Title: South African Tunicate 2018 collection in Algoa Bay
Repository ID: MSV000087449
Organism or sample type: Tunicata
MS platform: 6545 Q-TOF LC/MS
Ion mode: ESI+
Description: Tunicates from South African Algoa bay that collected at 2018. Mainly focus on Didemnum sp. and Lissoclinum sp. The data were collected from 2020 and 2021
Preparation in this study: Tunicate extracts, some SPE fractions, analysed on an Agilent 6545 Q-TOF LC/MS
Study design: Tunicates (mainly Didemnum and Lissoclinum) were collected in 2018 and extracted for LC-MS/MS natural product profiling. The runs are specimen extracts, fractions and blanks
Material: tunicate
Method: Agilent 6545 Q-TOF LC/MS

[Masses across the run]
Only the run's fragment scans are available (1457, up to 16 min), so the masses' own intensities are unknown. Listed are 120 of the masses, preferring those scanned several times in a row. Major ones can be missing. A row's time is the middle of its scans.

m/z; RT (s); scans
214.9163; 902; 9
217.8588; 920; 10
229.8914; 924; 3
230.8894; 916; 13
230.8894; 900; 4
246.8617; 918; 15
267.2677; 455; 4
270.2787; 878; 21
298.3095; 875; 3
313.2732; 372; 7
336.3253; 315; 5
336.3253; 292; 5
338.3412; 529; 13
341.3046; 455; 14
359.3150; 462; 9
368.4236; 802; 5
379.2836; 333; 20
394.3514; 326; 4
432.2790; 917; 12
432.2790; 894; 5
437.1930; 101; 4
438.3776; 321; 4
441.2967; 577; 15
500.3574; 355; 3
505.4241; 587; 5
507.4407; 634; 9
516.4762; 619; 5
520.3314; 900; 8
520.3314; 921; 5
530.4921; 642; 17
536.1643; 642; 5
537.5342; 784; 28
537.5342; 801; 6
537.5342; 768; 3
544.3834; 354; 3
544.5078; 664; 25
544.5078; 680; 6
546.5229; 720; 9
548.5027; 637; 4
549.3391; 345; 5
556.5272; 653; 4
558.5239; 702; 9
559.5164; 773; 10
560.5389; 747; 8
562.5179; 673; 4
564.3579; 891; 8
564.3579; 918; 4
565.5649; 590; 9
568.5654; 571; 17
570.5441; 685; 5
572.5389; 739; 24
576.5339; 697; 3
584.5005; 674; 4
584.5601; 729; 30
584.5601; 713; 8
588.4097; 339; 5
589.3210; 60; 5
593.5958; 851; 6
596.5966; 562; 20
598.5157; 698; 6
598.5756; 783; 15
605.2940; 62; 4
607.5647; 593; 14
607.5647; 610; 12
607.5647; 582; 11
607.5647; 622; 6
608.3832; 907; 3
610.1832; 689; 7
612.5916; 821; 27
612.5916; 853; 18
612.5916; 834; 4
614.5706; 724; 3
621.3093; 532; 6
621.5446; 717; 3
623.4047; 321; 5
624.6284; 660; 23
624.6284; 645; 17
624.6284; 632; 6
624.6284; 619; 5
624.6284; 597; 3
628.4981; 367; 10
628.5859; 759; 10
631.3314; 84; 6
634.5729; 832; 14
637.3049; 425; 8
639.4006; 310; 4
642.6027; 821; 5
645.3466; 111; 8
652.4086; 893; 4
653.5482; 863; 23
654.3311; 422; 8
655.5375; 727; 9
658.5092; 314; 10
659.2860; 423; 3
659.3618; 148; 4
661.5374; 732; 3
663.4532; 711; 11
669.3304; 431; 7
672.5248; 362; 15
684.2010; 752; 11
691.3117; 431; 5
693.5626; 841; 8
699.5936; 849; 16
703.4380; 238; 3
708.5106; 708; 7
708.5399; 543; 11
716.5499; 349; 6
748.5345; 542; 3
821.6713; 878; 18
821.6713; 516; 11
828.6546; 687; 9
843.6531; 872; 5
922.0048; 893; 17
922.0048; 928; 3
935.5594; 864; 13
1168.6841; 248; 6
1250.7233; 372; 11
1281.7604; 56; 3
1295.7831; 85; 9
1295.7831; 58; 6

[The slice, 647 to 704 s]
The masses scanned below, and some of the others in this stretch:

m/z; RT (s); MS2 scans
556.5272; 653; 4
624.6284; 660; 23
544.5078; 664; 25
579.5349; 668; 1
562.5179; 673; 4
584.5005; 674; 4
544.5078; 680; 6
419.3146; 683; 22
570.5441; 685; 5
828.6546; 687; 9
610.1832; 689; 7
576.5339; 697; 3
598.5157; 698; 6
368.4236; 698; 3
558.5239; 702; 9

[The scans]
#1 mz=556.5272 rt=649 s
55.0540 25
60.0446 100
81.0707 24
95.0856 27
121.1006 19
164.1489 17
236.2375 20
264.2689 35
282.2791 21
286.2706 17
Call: Low-mass fragments fit 121.1006 C9H13+, 95.0856 C7H11+, 81.0707 C6H9+, 60.0446 C2H6NO+, 55.0540 C4H7+. Formula candidates: C34H70NO4+, score 0.19. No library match.

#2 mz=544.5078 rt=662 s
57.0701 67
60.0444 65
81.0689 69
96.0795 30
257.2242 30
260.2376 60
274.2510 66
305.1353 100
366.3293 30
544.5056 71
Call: Ion formula probably C36H66NO2+. This scan alone may not settle the call.

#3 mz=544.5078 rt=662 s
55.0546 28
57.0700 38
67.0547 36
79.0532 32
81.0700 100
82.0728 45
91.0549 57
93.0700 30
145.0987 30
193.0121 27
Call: Ion formula probably C36H66NO2+. This scan alone may not settle the call. Confidence 0.71.

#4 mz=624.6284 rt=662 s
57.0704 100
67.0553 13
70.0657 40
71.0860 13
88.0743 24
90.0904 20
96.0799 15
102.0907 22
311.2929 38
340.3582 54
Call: Assigned product ions: 340.3582 C22H46NO+, 311.2929 C20H39O2+, 102.0907 C5H12NO+, 90.0904 C4H12NO+, 70.0657 C4H8N+, 57.0704 C4H9+. The ion is C40H82NO3+. Confidence 0.99. Class: Fatty Acyls.
Chance of each structure for C40H81NO3 [M+H]+: 0.48 2-[2-hydroxyethyl(octadecyl)amino]ethyl octadecanoate, CCCCCCCCCCCCCCCCCCN(CCO)CCOC(=O)CCCCCCCCCCCCCCCCC; 0.52 none of these

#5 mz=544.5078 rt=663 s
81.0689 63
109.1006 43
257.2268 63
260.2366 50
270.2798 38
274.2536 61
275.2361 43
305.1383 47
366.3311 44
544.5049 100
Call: Tentatively the lipid Cer 36:3;O2 (C36H67NO3, [M+H-H2O]+). This scan alone may not settle the call. Confidence 0.56.

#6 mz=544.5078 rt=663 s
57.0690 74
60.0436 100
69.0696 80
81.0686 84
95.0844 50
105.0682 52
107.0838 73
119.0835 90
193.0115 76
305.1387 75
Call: Ion formula probably C36H66NO2+. This scan alone may not settle the call.

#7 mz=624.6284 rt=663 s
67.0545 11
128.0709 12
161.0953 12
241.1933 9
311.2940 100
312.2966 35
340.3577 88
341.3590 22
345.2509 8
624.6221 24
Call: Assigned product ions: 340.3577 C22H46NO+, 311.2940 C20H39O2+. [M+H]+ of C40H81NO3; a weak lead is 2-[2-hydroxyethyl(octadecyl)amino]ethyl octadecanoate, CCCCCCCCCCCCCCCCCCN(CCO)CCOC(=O)CCCCCCCCCCCCCCCCC or something close to it. Confidence 0.66. Class: Fatty Acyls.

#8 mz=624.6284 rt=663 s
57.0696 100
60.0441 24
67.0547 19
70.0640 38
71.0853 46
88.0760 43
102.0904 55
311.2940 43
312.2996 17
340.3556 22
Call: Fragments: 102.0904 C5H12NO+, 71.0853 C5H11+, 57.0696 C4H9+. The ion is C40H82NO3+. Confidence 0.99. Class: Fatty Acyls.
Chance of each structure for C40H81NO3 [M+H]+: 0.48 2-[2-hydroxyethyl(octadecyl)amino]ethyl octadecanoate, CCCCCCCCCCCCCCCCCCN(CCO)CCOC(=O)CCCCCCCCCCCCCCCCC; 0.52 none of these

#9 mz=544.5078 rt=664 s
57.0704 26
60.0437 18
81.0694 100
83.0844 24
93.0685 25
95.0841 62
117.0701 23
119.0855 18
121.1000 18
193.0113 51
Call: Ion formula probably C36H66NO2+. This scan alone may not settle the call.

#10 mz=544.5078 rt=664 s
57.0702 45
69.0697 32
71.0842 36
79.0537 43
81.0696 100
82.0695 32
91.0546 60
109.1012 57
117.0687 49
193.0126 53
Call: Ion formula probably C36H66NO2+. This scan alone may not settle the call. Confidence 0.71.

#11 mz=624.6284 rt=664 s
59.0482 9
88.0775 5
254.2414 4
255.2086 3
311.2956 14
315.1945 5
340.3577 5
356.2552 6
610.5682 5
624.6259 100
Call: Assigned product ions: 340.3577 C22H46NO+, 311.2956 C20H39O2+, 59.0482 C3H7O+. Ion formula probably C40H82NO3+.

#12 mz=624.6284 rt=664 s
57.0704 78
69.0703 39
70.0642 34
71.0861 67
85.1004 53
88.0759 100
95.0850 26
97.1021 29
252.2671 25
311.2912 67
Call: Assigned ions: 88.0759 C4H10NO+, 57.0704 C4H9+. The ion is C40H82NO3+. Confidence 0.99. Class: Fatty Acyls.
Chance of each structure for C40H81NO3 [M+H]+: 0.48 2-[2-hydroxyethyl(octadecyl)amino]ethyl octadecanoate, CCCCCCCCCCCCCCCCCCN(CCO)CCOC(=O)CCCCCCCCCCCCCCCCC; 0.52 none of these

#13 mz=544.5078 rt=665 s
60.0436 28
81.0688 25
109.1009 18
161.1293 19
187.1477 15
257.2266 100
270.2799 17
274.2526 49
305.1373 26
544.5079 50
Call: Tentatively the lipid Cer 36:3;O2 (C36H67NO3, [M+H-H2O]+). This scan alone may not settle the call. Confidence 0.58.

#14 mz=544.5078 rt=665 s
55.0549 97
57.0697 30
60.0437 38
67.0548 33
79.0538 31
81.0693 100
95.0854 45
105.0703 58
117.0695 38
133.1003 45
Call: Ion formula probably C36H66NO2+. This scan alone may not settle the call. Confidence 0.68.

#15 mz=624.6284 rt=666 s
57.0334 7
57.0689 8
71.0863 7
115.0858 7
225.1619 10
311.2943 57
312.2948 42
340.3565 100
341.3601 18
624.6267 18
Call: Assigned product ions: 340.3565 C22H46NO+, 311.2943 C20H39O2+, 57.0689 C4H9+, 57.0334 C3H5O+. [M+H]+ of C40H81NO3; a weak lead is 2-[2-hydroxyethyl(octadecyl)amino]ethyl octadecanoate, CCCCCCCCCCCCCCCCCCN(CCO)CCOC(=O)CCCCCCCCCCCCCCCCC or something close to it. Confidence 0.67. Class: Fatty Acyls.

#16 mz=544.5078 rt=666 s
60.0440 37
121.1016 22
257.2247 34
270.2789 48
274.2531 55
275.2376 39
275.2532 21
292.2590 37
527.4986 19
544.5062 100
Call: Tentatively the lipid Cer 36:3;O2 (C36H67NO3, [M+H-H2O]+). This scan alone may not settle the call. Confidence 0.58.

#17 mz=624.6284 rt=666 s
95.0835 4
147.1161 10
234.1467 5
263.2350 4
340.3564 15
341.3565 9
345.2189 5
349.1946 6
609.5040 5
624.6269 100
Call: Fragment formulas: 340.3564 C22H46NO+, 147.1161 C11H15+. Ion formula probably C40H82NO3+.

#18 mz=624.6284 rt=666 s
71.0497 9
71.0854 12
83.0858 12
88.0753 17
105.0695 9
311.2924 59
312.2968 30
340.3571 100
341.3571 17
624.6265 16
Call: Peaks explained: 340.3571 C22H46NO+, 88.0753 C4H10NO+, 83.0858 C6H11+, 71.0854 C5H11+. [M+H]+ of C40H81NO3; a weak lead is 2-[2-hydroxyethyl(octadecyl)amino]ethyl octadecanoate, CCCCCCCCCCCCCCCCCCN(CCO)CCOC(=O)CCCCCCCCCCCCCCCCC or something close to it. Confidence 0.67. Class: Fatty Acyls.

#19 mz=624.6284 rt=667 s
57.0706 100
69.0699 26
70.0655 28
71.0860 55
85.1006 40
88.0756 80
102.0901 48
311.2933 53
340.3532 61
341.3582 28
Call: Fragment formulas: 311.2933 C20H39O2+, 88.0756 C4H10NO+, 71.0860 C5H11+, 57.0706 C4H9+. The ion is C40H82NO3+. Confidence 0.99. Class: Fatty Acyls.
Chance of each structure for C40H81NO3 [M+H]+: 0.48 2-[2-hydroxyethyl(octadecyl)amino]ethyl octadecanoate, CCCCCCCCCCCCCCCCCCN(CCO)CCOC(=O)CCCCCCCCCCCCCCCCC; 0.52 none of these

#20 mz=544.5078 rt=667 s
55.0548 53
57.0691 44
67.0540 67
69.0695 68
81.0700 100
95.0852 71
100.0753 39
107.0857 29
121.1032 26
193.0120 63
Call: Tentatively the lipid Cer 36:3;O2 (C36H67NO3, [M+H-H2O]+). This scan alone may not settle the call. Confidence 0.58.

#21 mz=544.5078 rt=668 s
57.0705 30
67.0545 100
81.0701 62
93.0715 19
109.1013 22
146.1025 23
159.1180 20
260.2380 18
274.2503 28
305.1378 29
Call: Tentatively the lipid Cer 36:3;O2 (C36H67NO3, [M+H-H2O]+). This scan alone may not settle the call. Confidence 0.58.

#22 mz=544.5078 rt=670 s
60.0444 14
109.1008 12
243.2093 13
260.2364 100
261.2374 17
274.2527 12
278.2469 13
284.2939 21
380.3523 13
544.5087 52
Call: Fragment formulas: 284.2939 C18H38NO+, 260.2364 C18H30N+, 60.0444 C2H6NO+. Tentatively the lipid Cer 36:3;O2 (C36H67NO3, [M+H-H2O]+). Confidence 0.59.

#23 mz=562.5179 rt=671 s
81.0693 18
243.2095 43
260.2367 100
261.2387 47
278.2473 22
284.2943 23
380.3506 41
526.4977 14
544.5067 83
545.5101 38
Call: Mass differences fit H2O to 544.5067, 2 H2O to 526.4977. Fragments: 544.5067 C36H66NO2+, 260.2367 C18H30N+, 243.2095 C18H27+. Tentatively the lipid Cer 36:3;O2 (C36H67NO3, [M+H]+). Confidence 0.70.

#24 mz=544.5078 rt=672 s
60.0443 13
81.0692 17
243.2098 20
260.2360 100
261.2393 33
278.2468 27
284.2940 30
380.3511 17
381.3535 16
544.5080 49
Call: Assigned product ions: 284.2940 C18H38NO+, 278.2468 C18H32NO+, 260.2360 C18H30N+, 243.2098 C18H27+. Ion formula probably C36H66NO2+. Confidence 0.83.

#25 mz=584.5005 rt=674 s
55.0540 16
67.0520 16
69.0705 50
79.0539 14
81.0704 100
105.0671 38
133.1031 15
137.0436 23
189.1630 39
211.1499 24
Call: Comes out with scan 23, and together they fit one molecule, C36H67NO3, as [M+H]+ there and [M+Na]+ here. Likely the lipid Cer 36:3;O2 (C36H67NO3, [M+Na]+). Another ion of the same compound would help confirm this. Confidence 0.74.

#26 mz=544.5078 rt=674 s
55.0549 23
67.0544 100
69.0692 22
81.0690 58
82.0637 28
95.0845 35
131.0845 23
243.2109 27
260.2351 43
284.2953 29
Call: Ion formula probably C36H66NO2+. This scan alone may not settle the call. Confidence 0.70.

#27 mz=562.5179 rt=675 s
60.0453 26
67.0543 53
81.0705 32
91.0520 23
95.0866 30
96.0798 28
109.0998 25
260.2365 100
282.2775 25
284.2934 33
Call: Elutes with scan 25, and together they fit one molecule, C36H67NO3, as [M+Na]+ there and [M+H]+ here. Tentatively the lipid Cer 36:3;O2 (C36H67NO3, [M+H]+). This scan alone may not settle the call. Confidence 0.69.

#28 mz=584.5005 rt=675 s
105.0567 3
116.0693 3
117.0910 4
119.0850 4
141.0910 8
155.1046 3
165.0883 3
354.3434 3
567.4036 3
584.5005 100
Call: Elutes with scan 23, and the two masses fit one molecule, C36H67NO3, as [M+H]+ there and [M+Na]+ here. Tentatively the lipid Cer 36:3;O2 (C36H67NO3, [M+Na]+). Another ion of the same compound would help confirm this. Confidence 0.69.

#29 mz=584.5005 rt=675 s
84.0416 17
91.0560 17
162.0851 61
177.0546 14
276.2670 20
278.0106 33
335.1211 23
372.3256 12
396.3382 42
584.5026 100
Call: Appears at about the same time as scan 23, and together they fit one molecule, C36H67NO3, as [M+H]+ there and [M+Na]+ here. The ion is then C36H67NNaO3+.

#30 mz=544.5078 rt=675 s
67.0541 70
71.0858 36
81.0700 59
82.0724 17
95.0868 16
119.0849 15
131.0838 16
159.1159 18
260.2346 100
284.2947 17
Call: Ion formula probably C36H66NO2+. This scan alone may not settle the call. Confidence 0.71.

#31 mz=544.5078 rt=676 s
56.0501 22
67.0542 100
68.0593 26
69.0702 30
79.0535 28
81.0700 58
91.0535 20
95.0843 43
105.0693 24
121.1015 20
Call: Fragment formulas: 81.0700 C6H9+, 67.0542 C5H7+. Ion formula probably C36H66NO2+. Confidence 0.57.

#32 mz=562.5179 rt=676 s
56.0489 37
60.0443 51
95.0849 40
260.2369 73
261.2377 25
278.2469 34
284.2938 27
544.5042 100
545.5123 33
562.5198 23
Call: Elutes with scan 25, and together they fit one molecule, C36H67NO3, as [M+Na]+ there and [M+H]+ here. The ion is then C36H68NO3+.

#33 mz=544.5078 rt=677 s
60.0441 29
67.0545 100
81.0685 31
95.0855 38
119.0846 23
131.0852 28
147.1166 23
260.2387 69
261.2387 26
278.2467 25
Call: Ion formula probably C36H66NO2+. This scan alone may not settle the call. Confidence 0.71.

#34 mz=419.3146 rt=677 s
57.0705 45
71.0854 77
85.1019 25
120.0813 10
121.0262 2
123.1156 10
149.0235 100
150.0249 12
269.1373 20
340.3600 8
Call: Fragments: 149.0235 C8H5O3+, 85.1019 C6H13+, 71.0854 C5H11+, 57.0705 C4H9+. C26H42O4, seen as [M+H]+. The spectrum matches Diisononyl phthalate, CC(C)CCCCCCOC(=O)c1ccccc1C(=O)OCCCCCCC(C)C (MSI level 2). Regioisomers cannot be ruled out by MS2. (Benzenoids / Benzene and substituted derivatives)

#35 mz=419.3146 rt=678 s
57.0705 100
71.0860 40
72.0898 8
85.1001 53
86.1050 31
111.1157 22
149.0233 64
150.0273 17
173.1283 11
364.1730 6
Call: The ion is C26H43O4+. Confidence 0.98. Class: Benzene and substituted derivatives. This scan alone may not settle the call.
Chance of each structure for C26H42O4 [M+H]+: 0.29 Diisononyl phthalate, CC(C)CCCCCCOC(=O)c1ccccc1C(=O)OCCCCCCC(C)C; 0.05 Dinonyl phthalate, CCCCCCCCCOC(=O)c1ccccc1C(=O)OCCCCCCCCC; 0.03 Octyl decyl phthalate, CCCCCCCCCCOC(=O)c1ccccc1C(=O)OCCCCCCCC; 0.63 none of these

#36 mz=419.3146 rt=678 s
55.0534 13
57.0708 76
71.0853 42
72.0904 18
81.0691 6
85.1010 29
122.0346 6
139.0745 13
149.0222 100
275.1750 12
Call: The ion is C26H43O4+. This scan alone may not settle the call. Confidence 0.98.
Chance of each structure for C26H42O4 [M+H]+: 0.29 Diisononyl phthalate, CC(C)CCCCCCOC(=O)c1ccccc1C(=O)OCCCCCCC(C)C; 0.20 Bis(3,5,5-trimethylhexyl) phthalate, CC(CCOC(=O)c1ccccc1C(=O)OCCC(C)CC(C)(C)C)CC(C)(C)C; 0.04 Di(2-nonyl) phthalate, CCCCCCCC(C)OC(=O)c1ccccc1C(=O)OC(C)CCCCCCC; 0.04 bis(4,5-dimethylheptyl) benzene-1,2-dicarboxylate, CCC(C)C(C)CCCOC(=O)c1ccccc1C(=O)OCCCC(C)C(C)CC; 0.03 bis(4,6-dimethylheptyl) benzene-1,2-dicarboxylate, CC(C)CC(C)CCCOC(=O)c1ccccc1C(=O)OCCCC(C)CC(C)C; 0.40 none of these

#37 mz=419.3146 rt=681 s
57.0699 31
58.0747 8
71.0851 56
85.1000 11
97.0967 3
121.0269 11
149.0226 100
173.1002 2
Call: Assigned ions: 149.0226 C8H5O3+, 71.0851 C5H11+, 57.0699 C4H9+. [M+H]+, C26H42O4, CC(C)CCCCCCOC(=O)c1ccccc1C(=O)OCCCCCCC(C)C, Diisononyl phthalate [level 2] Isomers are not excluded. Compound class: Benzenoids / Benzene and substituted derivatives.

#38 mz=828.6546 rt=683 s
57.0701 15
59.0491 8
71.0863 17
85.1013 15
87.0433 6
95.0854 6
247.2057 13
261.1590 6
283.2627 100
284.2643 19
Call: Fragment formulas: 283.2627 C18H35O2+, 247.2057 C17H27O+, 85.1013 C6H13+, 71.0863 C5H11+, 59.0491 C3H7O+, 57.0701 C4H9+. [M+NH4]+ of C47H86O10; a weak lead is CCCCCCCCCCCCCCCC(=O)OCCOCCOCCOCCOCCOCCOCCOCCOc1ccc(CCCCCCCCC)cc1 or something close to it. Confidence 0.56.

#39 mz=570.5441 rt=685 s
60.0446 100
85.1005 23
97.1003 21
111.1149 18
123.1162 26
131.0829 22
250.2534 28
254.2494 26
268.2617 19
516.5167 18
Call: Fragments: 250.2534 C17H32N+, 60.0446 C2H6NO+. Tentatively the lipid Cer 35:0;O3 (C35H71NO4, [M+H]+). Confidence 0.61.

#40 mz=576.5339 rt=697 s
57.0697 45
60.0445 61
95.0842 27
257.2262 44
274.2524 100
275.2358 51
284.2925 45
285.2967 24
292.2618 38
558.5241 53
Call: Fragments: 558.5241 C37H68NO2+, 275.2358 C19H31O+, 274.2524 C19H32N+, 257.2262 C19H29+, 60.0445 C2H6NO+, 57.0697 C4H9+. Ion formula probably C37H70NO3+. Confidence 0.81.

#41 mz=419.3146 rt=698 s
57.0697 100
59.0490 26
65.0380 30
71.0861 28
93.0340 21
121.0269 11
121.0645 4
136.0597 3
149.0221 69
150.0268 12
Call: Fragments: 93.0340 C6H5O+, 71.0861 C5H11+, 65.0380 C5H5+, 57.0697 C4H9+. [M+H]+ of Diisononyl phthalate (C26H42O4); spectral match. CC(C)CCCCCCOC(=O)c1ccccc1C(=O)OCCCCCCC(C)C Regioisomers cannot be ruled out by MS2. (Benzene and substituted derivatives)

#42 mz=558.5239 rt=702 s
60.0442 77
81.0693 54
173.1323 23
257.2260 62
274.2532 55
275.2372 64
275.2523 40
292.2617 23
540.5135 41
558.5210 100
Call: Fragments: 275.2372 C19H31O+, 274.2532 C19H32N+, 257.2260 C19H29+, 60.0442 C2H6NO+. Ion formula probably C37H68NO2+. Confidence 0.88.

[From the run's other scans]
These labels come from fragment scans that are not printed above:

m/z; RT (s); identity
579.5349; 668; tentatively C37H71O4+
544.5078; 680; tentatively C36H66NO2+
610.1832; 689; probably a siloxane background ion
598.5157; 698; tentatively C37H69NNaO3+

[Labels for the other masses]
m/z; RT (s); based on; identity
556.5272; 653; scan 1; unassigned
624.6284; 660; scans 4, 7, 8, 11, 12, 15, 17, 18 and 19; tentatively 2-[2-hydroxyethyl(octadecyl)amino]ethyl octadecanoate or an isomer, C40H81NO3 [M+H]+, usually a lab contaminant
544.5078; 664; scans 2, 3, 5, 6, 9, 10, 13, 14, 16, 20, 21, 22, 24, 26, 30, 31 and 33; tentatively Cer 36:3;O2, C36H67NO3 [M+H-H2O]+
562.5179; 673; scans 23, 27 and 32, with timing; probably [M+H]+ of the molecule that gives 584.5005 (likely Cer 36:3;O2)
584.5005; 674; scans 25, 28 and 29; likely Cer 36:3;O2, C36H67NO3 [M+Na]+
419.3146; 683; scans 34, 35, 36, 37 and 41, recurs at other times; putatively Diisononyl phthalate or an isomer, C26H42O4 [M+H]+, usually a lab contaminant (perhaps background, or a peak's tail)
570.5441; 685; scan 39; tentatively Cer 35:0;O3, C35H71NO4 [M+H]+
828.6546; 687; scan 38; tentatively CCCCCCCCCCCCCCCC(=O)OCCOCCOCCOCCOCCOCCOCCOCCOc1ccc(CCCCCCCCC)cc1 or an isomer, C47H86O10 [M+NH4]+, usually a lab contaminant
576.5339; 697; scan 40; tentatively C37H70NO3+
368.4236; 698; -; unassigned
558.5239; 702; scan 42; tentatively C37H68NO2+

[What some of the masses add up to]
- At 674 s, 2 masses probably come from one molecule, likely Cer 36:3;O2 (C36H67NO3): 584.5005 [M+Na]+ and 562.5179 [M+H]+.